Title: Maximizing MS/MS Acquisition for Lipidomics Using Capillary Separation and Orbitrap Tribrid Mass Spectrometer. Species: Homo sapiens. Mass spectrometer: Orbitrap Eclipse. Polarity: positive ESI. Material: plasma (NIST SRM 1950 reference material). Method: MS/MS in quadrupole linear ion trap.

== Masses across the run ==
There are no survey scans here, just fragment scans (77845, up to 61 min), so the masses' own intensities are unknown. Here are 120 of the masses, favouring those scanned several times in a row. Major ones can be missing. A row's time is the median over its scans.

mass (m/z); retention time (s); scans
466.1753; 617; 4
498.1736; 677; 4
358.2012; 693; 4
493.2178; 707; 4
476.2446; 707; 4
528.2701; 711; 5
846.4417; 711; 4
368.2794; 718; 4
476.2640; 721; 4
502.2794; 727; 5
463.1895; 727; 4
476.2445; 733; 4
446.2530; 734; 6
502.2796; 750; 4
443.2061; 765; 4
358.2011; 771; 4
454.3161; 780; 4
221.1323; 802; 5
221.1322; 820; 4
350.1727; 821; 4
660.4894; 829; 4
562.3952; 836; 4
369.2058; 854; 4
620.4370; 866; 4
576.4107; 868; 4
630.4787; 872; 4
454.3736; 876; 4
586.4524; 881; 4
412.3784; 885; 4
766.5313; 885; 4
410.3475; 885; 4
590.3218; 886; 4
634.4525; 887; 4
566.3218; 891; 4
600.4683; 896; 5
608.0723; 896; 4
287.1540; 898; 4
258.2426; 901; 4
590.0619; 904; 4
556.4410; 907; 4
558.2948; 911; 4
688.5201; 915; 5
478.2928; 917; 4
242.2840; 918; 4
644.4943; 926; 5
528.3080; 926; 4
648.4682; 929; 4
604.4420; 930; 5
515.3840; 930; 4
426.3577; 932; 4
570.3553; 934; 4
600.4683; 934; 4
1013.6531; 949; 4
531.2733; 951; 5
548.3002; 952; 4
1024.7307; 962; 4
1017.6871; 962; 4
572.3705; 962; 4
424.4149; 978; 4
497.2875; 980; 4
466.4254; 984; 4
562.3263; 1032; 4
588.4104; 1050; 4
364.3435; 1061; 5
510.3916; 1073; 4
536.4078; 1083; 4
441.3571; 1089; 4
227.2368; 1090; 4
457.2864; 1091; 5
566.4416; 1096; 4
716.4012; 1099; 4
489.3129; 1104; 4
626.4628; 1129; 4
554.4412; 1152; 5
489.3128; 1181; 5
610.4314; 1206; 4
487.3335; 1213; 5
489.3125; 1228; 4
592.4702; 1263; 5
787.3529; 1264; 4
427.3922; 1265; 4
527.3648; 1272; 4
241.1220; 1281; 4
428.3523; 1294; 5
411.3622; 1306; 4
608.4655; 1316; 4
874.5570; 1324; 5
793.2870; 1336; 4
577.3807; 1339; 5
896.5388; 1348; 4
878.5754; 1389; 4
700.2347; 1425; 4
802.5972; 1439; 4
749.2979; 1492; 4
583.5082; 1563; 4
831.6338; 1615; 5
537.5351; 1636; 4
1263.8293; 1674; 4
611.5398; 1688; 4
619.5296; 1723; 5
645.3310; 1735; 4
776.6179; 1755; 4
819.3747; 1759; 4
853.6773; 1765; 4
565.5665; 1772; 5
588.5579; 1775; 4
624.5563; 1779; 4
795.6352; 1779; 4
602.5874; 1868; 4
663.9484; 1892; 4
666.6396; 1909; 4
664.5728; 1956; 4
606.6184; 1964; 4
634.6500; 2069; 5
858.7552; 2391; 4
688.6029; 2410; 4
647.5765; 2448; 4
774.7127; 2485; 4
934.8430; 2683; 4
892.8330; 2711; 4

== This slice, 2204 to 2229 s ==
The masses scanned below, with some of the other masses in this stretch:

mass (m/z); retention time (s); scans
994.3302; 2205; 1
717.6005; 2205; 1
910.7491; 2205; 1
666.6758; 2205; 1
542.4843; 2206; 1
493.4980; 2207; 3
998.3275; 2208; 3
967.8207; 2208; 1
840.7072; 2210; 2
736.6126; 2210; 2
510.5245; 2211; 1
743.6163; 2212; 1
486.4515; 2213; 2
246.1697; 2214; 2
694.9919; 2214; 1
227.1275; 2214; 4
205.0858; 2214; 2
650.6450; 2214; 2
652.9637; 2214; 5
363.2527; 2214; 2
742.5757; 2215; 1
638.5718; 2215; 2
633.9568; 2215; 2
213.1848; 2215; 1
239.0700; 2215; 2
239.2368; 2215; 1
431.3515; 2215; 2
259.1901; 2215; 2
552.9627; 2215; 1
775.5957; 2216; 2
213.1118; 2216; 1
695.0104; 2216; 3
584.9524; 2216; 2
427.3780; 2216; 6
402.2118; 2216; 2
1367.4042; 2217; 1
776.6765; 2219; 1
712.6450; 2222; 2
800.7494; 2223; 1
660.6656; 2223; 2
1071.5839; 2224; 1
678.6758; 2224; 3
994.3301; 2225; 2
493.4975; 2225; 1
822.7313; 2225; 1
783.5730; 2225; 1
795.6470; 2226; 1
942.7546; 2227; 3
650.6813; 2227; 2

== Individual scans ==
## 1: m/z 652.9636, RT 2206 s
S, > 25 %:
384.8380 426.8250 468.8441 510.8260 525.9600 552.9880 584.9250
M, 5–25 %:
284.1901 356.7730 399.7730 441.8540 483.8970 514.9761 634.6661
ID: Likely inorganic or metal-containing ion.

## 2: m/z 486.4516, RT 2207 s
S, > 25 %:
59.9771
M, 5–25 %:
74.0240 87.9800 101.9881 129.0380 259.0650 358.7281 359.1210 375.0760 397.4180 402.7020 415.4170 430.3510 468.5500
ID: Ion formula probably C29H60NO4+. Much of the strong signal is not assigned to this ion.

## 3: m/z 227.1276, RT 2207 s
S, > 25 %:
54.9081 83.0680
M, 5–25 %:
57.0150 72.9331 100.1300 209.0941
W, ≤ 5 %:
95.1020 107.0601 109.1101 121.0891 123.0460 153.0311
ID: Ion formula C12H19O4+; adduct and structure open. A better scan would help confirm this. Much of the strong signal is not assigned to this ion.

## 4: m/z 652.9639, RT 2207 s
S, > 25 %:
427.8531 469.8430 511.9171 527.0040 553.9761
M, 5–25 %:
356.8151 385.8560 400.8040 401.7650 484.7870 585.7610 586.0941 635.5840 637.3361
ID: Likely inorganic or metal-containing ion.

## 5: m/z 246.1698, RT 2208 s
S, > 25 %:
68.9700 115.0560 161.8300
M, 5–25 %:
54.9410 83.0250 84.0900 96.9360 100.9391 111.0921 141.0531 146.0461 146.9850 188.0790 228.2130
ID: Ion formula probably C12H24NO4+. Much of the strong signal is not assigned to this ion.

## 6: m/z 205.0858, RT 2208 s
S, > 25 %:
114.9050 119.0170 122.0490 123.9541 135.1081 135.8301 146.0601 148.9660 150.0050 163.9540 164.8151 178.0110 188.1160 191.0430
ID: Ion formula probably C12H13O3+. Much of the strong signal is not assigned to this ion.

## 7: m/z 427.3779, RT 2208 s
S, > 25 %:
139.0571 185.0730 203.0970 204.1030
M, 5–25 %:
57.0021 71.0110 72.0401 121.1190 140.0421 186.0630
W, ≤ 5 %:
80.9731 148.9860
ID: Ion formula C26H51O4+; adduct and structure open. A better scan would help confirm this. Much of the strong signal is not assigned to this ion.

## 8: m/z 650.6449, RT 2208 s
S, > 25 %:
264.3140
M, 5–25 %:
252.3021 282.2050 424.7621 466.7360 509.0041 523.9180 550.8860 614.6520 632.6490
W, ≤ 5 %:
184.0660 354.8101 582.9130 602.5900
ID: Ion formula C42H84NO3+; adduct and structure open. A better scan would help confirm this. Much of the strong signal is not assigned to this ion.

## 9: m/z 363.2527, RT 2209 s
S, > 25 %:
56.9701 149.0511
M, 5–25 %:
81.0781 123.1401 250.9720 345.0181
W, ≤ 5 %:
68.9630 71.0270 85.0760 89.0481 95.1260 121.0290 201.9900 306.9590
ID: Ion formula probably C22H35O4+. Much of the strong signal is not assigned to this ion.

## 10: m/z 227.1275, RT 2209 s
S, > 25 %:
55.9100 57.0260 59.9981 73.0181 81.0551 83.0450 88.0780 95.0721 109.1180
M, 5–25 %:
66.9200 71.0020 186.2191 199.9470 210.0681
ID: Ion formula probably C12H19O4+. A better scan would help confirm this. Much of the strong signal is not assigned to this ion.

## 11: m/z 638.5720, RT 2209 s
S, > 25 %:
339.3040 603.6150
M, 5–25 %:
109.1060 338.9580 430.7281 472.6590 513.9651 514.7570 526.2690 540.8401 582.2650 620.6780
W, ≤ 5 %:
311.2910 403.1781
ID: Ion formula probably C39H76NO5+.

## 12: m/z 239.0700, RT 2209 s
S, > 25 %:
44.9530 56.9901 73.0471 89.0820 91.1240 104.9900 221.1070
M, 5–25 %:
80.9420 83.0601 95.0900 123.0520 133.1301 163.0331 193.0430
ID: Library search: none. No formula scored well.

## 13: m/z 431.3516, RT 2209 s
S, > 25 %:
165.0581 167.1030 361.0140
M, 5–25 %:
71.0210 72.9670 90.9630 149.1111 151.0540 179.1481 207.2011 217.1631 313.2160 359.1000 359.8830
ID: Ion formula probably C28H47O3+. Much of the strong signal is not assigned to this ion.

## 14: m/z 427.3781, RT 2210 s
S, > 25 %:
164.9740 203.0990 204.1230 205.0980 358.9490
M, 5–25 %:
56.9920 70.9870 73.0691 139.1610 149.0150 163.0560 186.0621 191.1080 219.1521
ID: Ion formula C26H51O4+; adduct and structure open. A better scan would help confirm this. Much of the strong signal is not assigned to this ion.

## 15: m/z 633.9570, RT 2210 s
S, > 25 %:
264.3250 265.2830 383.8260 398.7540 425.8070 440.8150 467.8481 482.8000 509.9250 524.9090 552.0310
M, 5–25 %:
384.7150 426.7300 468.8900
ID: Likely inorganic or metal-containing ion.

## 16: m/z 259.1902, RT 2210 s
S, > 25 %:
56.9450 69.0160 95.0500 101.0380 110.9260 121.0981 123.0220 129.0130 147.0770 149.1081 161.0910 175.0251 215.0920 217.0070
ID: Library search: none. No formula scored well.

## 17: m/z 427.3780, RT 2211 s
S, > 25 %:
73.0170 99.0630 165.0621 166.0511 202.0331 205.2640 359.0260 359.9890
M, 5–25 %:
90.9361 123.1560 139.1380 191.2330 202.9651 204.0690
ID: Ion formula C26H51O4+; adduct and structure open. A better scan would help confirm this. Much of the strong signal is not assigned to this ion.

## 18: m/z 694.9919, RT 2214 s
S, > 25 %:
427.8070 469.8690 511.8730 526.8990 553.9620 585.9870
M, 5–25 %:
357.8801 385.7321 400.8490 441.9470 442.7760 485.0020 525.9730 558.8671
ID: Likely inorganic or metal-containing ion.

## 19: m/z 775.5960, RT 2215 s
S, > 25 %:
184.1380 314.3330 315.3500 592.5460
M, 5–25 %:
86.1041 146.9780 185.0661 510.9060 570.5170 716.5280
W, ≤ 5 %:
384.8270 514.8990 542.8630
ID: Ion formula probably C42H84N2O8P+. Much of the strong signal is not assigned to this ion.

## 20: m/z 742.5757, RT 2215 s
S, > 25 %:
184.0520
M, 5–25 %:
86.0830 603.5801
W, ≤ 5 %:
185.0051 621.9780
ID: Probably PC O-34:3, C42H80NO7P, as [M+H]+.

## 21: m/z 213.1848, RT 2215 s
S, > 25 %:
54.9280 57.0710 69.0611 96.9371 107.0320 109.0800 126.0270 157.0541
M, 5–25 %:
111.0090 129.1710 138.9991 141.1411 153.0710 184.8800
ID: Ion formula probably C13H25O2+. Much of the strong signal is not assigned to this ion.

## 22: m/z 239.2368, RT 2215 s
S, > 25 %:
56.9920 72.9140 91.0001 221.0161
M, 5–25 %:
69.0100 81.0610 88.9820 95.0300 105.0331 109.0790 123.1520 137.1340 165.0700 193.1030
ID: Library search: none. No formula scored well.

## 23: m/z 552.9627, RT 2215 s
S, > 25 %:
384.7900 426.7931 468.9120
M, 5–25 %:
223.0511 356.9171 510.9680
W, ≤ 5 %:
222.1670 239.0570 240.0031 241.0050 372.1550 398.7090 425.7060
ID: Likely inorganic or metal-containing ion.

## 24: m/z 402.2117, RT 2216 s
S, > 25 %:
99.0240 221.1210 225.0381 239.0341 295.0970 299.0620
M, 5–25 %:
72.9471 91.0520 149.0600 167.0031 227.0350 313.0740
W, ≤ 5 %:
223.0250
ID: Likely siloxane background ion. A better scan would help confirm this.

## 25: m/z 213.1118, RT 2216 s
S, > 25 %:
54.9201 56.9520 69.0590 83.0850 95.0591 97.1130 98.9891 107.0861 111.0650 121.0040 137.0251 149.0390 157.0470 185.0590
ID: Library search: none. No formula scored well.

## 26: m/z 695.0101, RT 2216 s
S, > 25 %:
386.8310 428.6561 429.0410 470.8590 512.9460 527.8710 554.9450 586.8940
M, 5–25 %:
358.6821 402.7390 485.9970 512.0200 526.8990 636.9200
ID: Likely inorganic or metal-containing ion.

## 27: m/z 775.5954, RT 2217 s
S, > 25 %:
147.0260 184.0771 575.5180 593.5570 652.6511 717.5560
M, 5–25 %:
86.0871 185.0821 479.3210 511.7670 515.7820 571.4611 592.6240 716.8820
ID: Ion formula probably C42H84N2O8P+.

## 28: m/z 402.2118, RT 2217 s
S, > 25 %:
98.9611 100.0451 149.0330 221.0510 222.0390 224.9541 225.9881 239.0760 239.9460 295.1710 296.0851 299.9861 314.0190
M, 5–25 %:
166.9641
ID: Likely siloxane background ion. A better scan would help confirm this.

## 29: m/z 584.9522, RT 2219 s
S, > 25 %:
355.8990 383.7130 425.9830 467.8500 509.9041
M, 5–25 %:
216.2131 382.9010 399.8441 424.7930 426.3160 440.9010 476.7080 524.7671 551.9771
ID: Likely inorganic or metal-containing ion.

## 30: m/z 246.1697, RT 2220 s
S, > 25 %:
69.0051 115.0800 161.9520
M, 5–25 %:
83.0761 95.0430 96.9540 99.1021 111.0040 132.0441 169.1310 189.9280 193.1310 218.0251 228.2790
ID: Ion formula probably C12H24NO4+. Much of the strong signal is not assigned to this ion.

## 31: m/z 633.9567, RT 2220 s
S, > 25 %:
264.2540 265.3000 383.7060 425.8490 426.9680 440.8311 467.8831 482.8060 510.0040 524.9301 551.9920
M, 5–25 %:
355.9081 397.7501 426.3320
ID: Likely inorganic or metal-containing ion.

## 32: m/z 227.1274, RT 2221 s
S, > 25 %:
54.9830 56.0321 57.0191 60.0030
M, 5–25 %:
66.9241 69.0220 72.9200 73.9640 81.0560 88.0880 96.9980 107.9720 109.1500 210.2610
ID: Ion formula probably C12H19O4+. A better scan would help confirm this. Much of the strong signal is not assigned to this ion.

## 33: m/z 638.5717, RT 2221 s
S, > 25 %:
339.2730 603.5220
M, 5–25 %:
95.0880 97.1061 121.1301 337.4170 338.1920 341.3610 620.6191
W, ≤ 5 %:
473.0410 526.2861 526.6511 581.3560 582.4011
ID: Ion formula probably C39H76NO5+. Much of the strong signal is not assigned to this ion.

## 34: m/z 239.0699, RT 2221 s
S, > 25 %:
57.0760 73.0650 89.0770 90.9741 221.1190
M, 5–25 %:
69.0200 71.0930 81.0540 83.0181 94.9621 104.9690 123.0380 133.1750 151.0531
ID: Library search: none. No formula scored well.

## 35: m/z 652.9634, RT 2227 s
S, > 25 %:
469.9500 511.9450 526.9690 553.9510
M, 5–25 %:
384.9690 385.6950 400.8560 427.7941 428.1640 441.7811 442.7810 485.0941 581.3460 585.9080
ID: Likely inorganic or metal-containing ion.

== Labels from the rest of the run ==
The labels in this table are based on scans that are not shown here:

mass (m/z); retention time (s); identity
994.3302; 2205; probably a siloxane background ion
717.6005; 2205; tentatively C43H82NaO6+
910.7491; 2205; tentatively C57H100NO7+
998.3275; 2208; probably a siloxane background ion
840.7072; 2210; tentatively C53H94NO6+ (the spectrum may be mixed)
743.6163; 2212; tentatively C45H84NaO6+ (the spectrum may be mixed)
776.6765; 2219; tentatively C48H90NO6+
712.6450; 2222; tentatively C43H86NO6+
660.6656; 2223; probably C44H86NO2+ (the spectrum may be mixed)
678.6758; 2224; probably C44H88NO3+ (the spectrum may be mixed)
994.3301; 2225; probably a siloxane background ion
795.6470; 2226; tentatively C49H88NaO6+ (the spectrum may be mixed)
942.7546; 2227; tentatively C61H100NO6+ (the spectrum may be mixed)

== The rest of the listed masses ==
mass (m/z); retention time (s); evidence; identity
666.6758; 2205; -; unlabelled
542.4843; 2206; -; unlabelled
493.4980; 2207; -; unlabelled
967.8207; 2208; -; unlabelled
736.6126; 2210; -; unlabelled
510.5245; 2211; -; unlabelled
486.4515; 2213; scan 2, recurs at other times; tentatively C29H60NO4+ (the spectrum may be mixed) (perhaps background, or a peak's tail)
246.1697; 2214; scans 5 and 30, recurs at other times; tentatively C12H24NO4+ (the spectrum may be mixed) (perhaps background, or a peak's tail)
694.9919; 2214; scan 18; probably an inorganic or metal-containing ion
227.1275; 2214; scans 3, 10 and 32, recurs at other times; probably C12H19O4+ (the spectrum may be mixed) (perhaps background, or a peak's tail)
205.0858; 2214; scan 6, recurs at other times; tentatively C12H13O3+ (the spectrum may be mixed) (perhaps background, or a peak's tail)
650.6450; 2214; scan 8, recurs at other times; probably C42H84NO3+ (the spectrum may be mixed) (perhaps background, or a peak's tail)
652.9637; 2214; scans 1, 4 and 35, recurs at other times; probably an inorganic or metal-containing ion (perhaps background, or a peak's tail)
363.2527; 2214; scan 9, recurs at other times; tentatively C22H35O4+ (the spectrum may be mixed) (perhaps background, or a peak's tail)
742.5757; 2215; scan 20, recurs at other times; likely PC O-34:3, C42H80NO7P [M+H]+ (perhaps background, or a peak's tail)
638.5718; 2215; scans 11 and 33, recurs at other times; tentatively C39H76NO5+ (perhaps background, or a peak's tail)
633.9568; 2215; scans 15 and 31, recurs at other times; probably an inorganic or metal-containing ion (perhaps background, or a peak's tail)
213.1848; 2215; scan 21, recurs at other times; tentatively C13H25O2+ (the spectrum may be mixed) (perhaps background, or a peak's tail)
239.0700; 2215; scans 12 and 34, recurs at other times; unlabelled (perhaps background, or a peak's tail)
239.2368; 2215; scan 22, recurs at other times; unlabelled (perhaps background, or a peak's tail)
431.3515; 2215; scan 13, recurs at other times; tentatively C28H47O3+ (the spectrum may be mixed) (perhaps background, or a peak's tail)
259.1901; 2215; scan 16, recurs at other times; unlabelled (perhaps background, or a peak's tail)
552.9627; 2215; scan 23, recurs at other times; probably an inorganic or metal-containing ion (perhaps background, or a peak's tail)
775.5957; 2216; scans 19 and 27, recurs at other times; tentatively C42H84N2O8P+ (the spectrum may be mixed) (perhaps background, or a peak's tail)
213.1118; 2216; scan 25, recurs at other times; unlabelled (perhaps background, or a peak's tail)
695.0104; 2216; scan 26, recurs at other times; probably an inorganic or metal-containing ion (perhaps background, or a peak's tail)
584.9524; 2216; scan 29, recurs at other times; probably an inorganic or metal-containing ion (perhaps background, or a peak's tail)
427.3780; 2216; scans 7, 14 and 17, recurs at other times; probably C26H51O4+ (the spectrum may be mixed) (perhaps background, or a peak's tail)
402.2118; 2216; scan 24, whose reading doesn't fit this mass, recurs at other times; unlabelled (perhaps background, or a peak's tail)
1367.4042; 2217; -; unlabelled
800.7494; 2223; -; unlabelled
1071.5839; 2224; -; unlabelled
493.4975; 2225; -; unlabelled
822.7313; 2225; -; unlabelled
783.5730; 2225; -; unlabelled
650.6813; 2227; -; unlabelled